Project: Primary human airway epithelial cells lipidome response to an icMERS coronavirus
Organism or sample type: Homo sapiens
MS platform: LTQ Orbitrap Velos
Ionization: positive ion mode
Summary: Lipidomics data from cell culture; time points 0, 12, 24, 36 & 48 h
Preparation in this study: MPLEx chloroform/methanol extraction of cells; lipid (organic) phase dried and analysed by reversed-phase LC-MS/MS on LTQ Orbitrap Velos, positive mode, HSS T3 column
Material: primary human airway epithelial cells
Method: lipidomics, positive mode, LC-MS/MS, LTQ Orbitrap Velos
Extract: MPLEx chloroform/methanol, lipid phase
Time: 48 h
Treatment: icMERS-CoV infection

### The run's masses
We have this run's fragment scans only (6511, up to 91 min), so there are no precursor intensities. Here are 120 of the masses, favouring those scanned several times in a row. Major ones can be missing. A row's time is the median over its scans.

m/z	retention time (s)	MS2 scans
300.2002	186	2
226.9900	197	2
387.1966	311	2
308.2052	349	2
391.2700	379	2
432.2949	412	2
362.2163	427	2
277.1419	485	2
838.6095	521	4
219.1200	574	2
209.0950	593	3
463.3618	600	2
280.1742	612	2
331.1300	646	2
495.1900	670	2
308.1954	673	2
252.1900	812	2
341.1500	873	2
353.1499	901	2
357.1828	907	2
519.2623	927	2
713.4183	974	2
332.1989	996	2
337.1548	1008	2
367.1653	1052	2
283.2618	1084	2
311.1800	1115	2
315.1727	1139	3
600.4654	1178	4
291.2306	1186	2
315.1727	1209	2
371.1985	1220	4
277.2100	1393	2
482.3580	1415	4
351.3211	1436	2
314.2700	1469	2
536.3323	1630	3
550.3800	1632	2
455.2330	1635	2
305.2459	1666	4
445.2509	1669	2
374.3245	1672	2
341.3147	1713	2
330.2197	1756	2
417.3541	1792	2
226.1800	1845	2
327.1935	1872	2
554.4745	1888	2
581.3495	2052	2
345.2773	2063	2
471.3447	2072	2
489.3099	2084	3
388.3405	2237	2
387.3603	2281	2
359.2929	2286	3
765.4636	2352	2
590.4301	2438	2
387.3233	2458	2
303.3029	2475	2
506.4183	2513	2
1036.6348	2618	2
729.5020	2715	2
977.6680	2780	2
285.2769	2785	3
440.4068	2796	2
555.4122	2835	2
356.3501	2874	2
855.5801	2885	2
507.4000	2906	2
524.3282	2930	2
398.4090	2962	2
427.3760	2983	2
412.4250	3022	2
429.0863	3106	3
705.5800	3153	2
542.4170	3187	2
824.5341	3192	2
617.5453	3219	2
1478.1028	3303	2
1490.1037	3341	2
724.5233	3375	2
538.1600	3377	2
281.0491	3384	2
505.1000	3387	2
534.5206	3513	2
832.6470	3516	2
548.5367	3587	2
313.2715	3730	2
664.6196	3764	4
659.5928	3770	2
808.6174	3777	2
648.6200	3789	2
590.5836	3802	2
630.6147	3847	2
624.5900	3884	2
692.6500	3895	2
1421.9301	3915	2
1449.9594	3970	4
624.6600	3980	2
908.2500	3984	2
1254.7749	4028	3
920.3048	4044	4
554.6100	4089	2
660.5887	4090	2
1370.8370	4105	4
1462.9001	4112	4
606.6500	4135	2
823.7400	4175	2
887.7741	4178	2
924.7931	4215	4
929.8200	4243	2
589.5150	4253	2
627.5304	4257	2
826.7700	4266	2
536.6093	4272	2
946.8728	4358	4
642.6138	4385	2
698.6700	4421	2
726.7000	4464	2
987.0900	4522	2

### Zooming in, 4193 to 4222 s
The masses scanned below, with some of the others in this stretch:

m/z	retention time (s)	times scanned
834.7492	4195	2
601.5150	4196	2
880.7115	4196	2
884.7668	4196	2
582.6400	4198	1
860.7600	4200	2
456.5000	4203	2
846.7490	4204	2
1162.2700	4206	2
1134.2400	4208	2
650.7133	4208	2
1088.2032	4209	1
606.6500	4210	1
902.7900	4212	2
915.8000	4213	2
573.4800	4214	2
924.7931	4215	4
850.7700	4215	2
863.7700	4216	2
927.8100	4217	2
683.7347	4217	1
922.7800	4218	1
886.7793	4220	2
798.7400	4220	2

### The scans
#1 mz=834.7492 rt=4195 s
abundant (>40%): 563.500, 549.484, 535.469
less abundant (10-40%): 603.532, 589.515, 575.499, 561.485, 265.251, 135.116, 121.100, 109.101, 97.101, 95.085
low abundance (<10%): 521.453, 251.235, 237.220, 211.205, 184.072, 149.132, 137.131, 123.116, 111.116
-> triacylglycerol; TG 49:2; C52H96O6; [M+NH4]+.
Peak assignments: 603.532 C39H71O4+; 589.515 C38H69O4+; 575.499 C37H67O4+; 563.500 C36H67O4+; 561.485 C36H65O4+; 549.484 C35H65O4+; 535.469 C34H63O4+; 521.453 C33H61O4+; 265.251 C18H33O+; 251.235 C17H31O+; 237.220 C16H29O+; 211.205 C14H27O+; 149.132 C11H17+; 137.131 C10H17+; 135.116 C10H15+; 123.116 C9H15+; 121.100 C9H13+; 111.116 C8H15+; 109.101 C8H13+; 97.101 C7H13+; 95.085 C7H11+

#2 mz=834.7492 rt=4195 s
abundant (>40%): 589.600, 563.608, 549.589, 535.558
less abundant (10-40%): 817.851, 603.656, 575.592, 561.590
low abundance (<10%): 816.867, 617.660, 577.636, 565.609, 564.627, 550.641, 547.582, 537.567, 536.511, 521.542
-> Tentative composition C52H100NO6+.

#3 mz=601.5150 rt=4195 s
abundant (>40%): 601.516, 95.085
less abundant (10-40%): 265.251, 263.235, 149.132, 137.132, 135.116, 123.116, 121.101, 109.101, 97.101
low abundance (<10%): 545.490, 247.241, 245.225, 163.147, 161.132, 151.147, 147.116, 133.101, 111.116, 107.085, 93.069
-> Likely formula C39H70O5 ([M+H-H2O]+, ion C39H69O4+).
Peak assignments: 601.516 precursor; 545.490 C36H65O3+ loss of C3H4O; 265.251 C18H33O+; 263.235 C18H31O+; 247.241 C18H31+; 245.225 C18H29+; 163.147 C12H19+; 161.132 C12H17+; 151.147 C11H19+; 149.132 C11H17+; 147.116 C11H15+; 137.132 C10H17+; 135.116 C10H15+; 133.101 C10H13+; 123.116 C9H15+; 121.101 C9H13+; 111.116 C8H15+; 109.101 C8H13+; 107.085 C8H11+; 97.101 C7H13+; 95.085 C7H11+; 93.069 C7H9+

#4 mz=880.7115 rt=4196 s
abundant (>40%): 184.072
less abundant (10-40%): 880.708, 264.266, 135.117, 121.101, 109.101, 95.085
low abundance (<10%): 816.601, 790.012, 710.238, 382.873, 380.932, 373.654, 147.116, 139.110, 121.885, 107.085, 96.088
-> Level 3: PC O-44:4 | C52H98NO7P | [M+H]+.
Peak assignments: 880.708 precursor; 264.266 C18H34N+; 184.072 C5H15NO4P+; 147.116 C11H15+; 135.117 C10H15+; 121.101 C9H13+; 109.101 C8H13+; 107.085 C8H11+; 95.085 C7H11+

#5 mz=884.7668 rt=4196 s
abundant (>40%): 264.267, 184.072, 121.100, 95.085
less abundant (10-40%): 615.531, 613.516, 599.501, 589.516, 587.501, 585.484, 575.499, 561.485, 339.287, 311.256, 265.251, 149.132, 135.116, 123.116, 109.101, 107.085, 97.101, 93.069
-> Level 4: C56H102NO6+.
Peak assignments: 615.531 C40H71O4+; 613.516 C40H69O4+; 599.501 C39H67O4+; 589.516 C38H69O4+; 587.501 C38H67O4+; 585.484 C38H65O4+; 575.499 C37H67O4+; 561.485 C36H65O4+; 339.287 C21H39O3+; 311.256 C19H35O3+; 265.251 C18H33O+; 264.267 C18H34N+; 149.132 C11H17+; 135.116 C10H15+; 123.116 C9H15+; 121.100 C9H13+; 109.101 C8H13+; 107.085 C8H11+; 97.101 C7H13+; 95.085 C7H11+; 93.069 C7H9+

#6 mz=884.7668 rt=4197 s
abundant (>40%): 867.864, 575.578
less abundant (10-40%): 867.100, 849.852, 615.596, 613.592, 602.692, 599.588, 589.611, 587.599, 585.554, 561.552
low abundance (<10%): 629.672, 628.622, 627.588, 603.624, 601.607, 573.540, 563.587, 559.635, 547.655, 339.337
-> Tentative composition C56H102NO6+.

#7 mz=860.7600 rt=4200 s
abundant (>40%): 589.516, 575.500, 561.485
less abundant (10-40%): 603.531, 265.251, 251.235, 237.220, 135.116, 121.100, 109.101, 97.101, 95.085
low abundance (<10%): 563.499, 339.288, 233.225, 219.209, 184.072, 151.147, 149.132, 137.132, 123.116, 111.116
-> Tentative composition C54H102NO6+. A better scan would help confirm this.
Peak assignments: 603.531 C39H71O4+; 589.516 C38H69O4+; 575.500 C37H67O4+; 563.499 C36H67O4+; 561.485 C36H65O4+; 339.288 C21H39O3+; 265.251 C18H33O+; 251.235 C17H31O+; 237.220 C16H29O+; 233.225 C17H29+; 219.209 C16H27+; 151.147 C11H19+; 149.132 C11H17+; 137.132 C10H17+; 135.116 C10H15+; 123.116 C9H15+; 121.100 C9H13+; 111.116 C8H15+; 109.101 C8H13+; 97.101 C7H13+; 95.085 C7H11+

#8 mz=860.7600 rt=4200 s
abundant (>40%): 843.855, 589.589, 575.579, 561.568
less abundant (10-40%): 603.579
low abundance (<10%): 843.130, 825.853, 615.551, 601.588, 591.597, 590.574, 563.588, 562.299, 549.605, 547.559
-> Tentative composition C54H102NO6+.

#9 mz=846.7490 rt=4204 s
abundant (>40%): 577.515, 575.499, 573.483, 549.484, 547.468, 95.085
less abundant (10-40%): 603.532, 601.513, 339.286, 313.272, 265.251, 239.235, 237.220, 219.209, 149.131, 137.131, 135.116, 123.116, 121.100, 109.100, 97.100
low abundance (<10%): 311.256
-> triacylglycerol; TG 50:3; C53H96O6; [M+NH4]+. Only the total of carbons and double bonds is known.
Peak assignments: 603.532 C39H71O4+; 601.513 C39H69O4+; 577.515 C37H69O4+; 575.499 C37H67O4+; 573.483 C37H65O4+; 549.484 C35H65O4+; 547.468 C35H63O4+; 339.286 C21H39O3+; 313.272 C19H37O3+; 311.256 C19H35O3+; 265.251 C18H33O+; 239.235 C16H31O+; 237.220 C16H29O+; 219.209 C16H27+; 149.131 C11H17+; 137.131 C10H17+; 135.116 C10H15+; 123.116 C9H15+; 121.100 C9H13+; 109.100 C8H13+; 97.100 C7H13+; 95.085 C7H11+

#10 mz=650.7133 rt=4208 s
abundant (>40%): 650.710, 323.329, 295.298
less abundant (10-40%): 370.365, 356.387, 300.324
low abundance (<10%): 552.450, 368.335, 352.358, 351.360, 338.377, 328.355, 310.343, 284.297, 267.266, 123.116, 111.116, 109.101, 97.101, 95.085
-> Ranked ion formulas (unconfirmed): C44H92NO+, score 0.51. Under C44H92NO+: peaks explained: 356.387 C23H50NO+, 351.360 C24H47O+, 328.355 C21H46NO+, 323.329 C22H43O+, 300.324 C19H42NO+, 295.298 C20H39O+, 267.266 C18H35O+, 95.085 C7H11+. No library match.

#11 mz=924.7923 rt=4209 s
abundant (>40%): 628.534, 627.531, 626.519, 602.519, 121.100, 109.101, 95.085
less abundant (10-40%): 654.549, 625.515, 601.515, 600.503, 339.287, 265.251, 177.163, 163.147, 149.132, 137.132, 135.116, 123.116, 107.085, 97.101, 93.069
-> triacylglycerol; TG 56:6; C59H102O6; [M+NH4]+.
Peak assignments: 627.531 C41H71O4+; 625.515 C41H69O4+; 601.515 C39H69O4+; 339.287 C21H39O3+; 265.251 C18H33O+; 177.163 C13H21+; 163.147 C12H19+; 149.132 C11H17+; 137.132 C10H17+; 135.116 C10H15+; 123.116 C9H15+; 121.100 C9H13+; 109.101 C8H13+; 107.085 C8H11+; 97.101 C7H13+; 95.085 C7H11+; 93.069 C7H9+

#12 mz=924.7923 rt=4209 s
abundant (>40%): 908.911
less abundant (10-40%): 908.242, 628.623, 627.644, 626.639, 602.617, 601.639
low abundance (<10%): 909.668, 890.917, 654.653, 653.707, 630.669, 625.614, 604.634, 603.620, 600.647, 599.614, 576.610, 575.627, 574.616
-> Tentative composition C59H106NO6+. A better scan would help confirm this. Much of the strong signal is not assigned to this ion.

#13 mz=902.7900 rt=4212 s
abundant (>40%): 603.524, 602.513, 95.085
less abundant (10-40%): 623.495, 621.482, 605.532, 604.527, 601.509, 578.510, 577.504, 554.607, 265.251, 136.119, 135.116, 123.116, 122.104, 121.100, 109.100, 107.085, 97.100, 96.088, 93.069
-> Small ions: 135.116 C10H15+, 123.116 C9H15+, 121.100 C9H13+, 109.100 C8H13+, 107.085 C8H11+, 97.100 C7H13+, 95.085 C7H11+, 93.069 C7H9+. Formula: undetermined. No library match.

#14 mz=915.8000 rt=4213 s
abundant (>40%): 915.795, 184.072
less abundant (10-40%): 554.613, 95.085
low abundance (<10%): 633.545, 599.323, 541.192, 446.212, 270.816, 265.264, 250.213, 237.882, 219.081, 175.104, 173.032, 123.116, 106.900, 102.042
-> Small ions: 123.116 C9H15+, 95.085 C7H11+. Formula: undetermined. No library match.

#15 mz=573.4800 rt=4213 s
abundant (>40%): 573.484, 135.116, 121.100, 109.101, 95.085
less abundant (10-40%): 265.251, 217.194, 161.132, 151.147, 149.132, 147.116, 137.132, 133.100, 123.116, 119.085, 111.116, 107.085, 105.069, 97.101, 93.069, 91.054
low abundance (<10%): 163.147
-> Small ions: 163.147 C12H19+, 161.132 C12H17+, 151.147 C11H19+, 149.132 C11H17+, 147.116 C11H15+, 137.132 C10H17+, 135.116 C10H15+, 133.100 C10H13+, 123.116 C9H15+, 121.100 C9H13+, 119.085 C9H11+, 111.116 C8H15+, 109.101 C8H13+, 107.085 C8H11+, 105.069 C8H9+, 97.101 C7H13+, 95.085 C7H11+, 93.069 C7H9+, 91.054 C7H7+. Formula: undetermined. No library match.

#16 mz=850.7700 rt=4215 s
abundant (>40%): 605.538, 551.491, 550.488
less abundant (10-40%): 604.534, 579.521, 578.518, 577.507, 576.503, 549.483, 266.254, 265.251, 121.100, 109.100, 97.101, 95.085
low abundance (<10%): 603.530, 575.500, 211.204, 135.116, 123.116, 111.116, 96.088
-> Tentative composition C53H102NO6+. The selected precursor is its M+2 isotope peak.

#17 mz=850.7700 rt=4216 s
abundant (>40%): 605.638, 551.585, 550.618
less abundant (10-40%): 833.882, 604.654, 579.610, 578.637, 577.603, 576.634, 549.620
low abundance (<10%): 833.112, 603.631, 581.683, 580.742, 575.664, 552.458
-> Tentative composition C53H102NO6+. The selected precursor is its M+2 isotope peak.

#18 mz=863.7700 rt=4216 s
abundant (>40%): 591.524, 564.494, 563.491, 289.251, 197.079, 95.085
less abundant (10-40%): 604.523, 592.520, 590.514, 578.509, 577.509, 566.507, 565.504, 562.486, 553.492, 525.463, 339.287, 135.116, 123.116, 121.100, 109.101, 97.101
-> Small ions: 135.116 C10H15+, 123.116 C9H15+, 121.100 C9H13+, 109.101 C8H13+, 97.101 C7H13+, 95.085 C7H11+. Formula: undetermined. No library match.

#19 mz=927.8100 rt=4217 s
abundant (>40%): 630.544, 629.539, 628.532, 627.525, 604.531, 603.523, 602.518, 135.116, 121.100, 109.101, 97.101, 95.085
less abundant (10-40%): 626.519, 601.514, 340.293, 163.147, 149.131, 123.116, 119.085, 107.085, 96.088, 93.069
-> Tentative composition C58H107N2O6+. Another ion of the same compound would help confirm this.
Peak assignments: 630.544 C40H72NO4+; 627.525 C36H71N2O6+; 163.147 C12H19+; 149.131 C11H17+; 135.116 C10H15+; 123.116 C9H15+; 121.100 C9H13+; 119.085 C9H11+; 109.101 C8H13+; 107.085 C8H11+; 97.101 C7H13+; 95.085 C7H11+; 93.069 C7H9+

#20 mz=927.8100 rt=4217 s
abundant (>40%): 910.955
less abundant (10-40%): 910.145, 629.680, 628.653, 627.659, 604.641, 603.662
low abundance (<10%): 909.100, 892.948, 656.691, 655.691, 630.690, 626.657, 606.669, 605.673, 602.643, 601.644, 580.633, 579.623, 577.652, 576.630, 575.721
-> Tentative composition C58H107N2O6+. Another ion of the same compound would help confirm this. Much of the strong signal is not assigned to this ion.

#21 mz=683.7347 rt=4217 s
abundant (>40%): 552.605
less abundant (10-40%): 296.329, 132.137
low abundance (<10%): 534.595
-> Likely inorganic or metal-containing ion.

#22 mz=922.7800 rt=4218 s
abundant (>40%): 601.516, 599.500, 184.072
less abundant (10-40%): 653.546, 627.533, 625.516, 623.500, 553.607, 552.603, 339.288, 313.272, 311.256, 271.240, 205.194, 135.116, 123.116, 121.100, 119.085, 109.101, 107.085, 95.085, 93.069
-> The ion is best explained as C59H104NO6+.
Peak assignments: 653.546 C43H73O4+; 627.533 C41H71O4+; 625.516 C41H69O4+; 623.500 C41H67O4+; 601.516 C39H69O4+; 599.500 C39H67O4+; 552.603 C37H78NO+; 339.288 C21H39O3+; 313.272 C19H37O3+; 311.256 C19H35O3+; 271.240 C20H31+; 205.194 C15H25+; 135.116 C10H15+; 123.116 C9H15+; 121.100 C9H13+; 119.085 C9H11+; 109.101 C8H13+; 107.085 C8H11+; 95.085 C7H11+; 93.069 C7H9+

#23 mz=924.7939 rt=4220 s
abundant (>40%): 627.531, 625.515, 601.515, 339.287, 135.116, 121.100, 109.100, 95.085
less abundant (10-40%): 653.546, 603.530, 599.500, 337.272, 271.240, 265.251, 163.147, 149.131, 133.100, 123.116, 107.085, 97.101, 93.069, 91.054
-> triacylglycerol; TG 56:6; C59H102O6; [M+NH4]+.
Peak assignments: 653.546 C43H73O4+; 627.531 C41H71O4+; 625.515 C41H69O4+; 603.530 C39H71O4+; 601.515 C39H69O4+; 599.500 C39H67O4+; 339.287 C21H39O3+; 337.272 C21H37O3+; 271.240 C20H31+; 265.251 C18H33O+; 163.147 C12H19+; 149.131 C11H17+; 135.116 C10H15+; 133.100 C10H13+; 123.116 C9H15+; 121.100 C9H13+; 109.100 C8H13+; 107.085 C8H11+; 97.101 C7H13+; 95.085 C7H11+; 93.069 C7H9+; 91.054 C7H7+

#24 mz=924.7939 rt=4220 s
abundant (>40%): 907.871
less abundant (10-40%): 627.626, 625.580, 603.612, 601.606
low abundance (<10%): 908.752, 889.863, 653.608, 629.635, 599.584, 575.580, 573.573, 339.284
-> Tentative composition C59H106NO6+. Much of the strong signal is not assigned to this ion.

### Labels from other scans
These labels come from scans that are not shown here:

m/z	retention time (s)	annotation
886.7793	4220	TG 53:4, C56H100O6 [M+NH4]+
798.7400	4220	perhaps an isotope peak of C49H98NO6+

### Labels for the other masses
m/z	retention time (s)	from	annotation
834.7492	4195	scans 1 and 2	TG 49:2, C52H96O6 [M+NH4]+
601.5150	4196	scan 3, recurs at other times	probably C39H70O5 [M+H-H2O]+ (perhaps background, or a peak's tail)
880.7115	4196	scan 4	PC O-44:4, C52H98NO7P [M+H]+
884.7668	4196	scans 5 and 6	C56H102NO6+
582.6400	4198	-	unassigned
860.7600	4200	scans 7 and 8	tentatively C54H102NO6+
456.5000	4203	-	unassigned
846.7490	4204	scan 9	TG 50:3, C53H96O6 [M+NH4]+
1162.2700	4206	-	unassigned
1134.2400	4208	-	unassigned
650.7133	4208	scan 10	unassigned
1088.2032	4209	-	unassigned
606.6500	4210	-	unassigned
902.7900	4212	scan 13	unassigned
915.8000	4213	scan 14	unassigned
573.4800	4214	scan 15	unassigned
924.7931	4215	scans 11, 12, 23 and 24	TG 56:6, C59H102O6 [M+NH4]+
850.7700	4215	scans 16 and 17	perhaps an isotope peak of C53H102NO6+
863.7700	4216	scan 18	unassigned
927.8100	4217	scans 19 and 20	tentatively C58H107N2O6+
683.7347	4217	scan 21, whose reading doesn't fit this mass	unassigned
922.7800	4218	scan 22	C59H104NO6+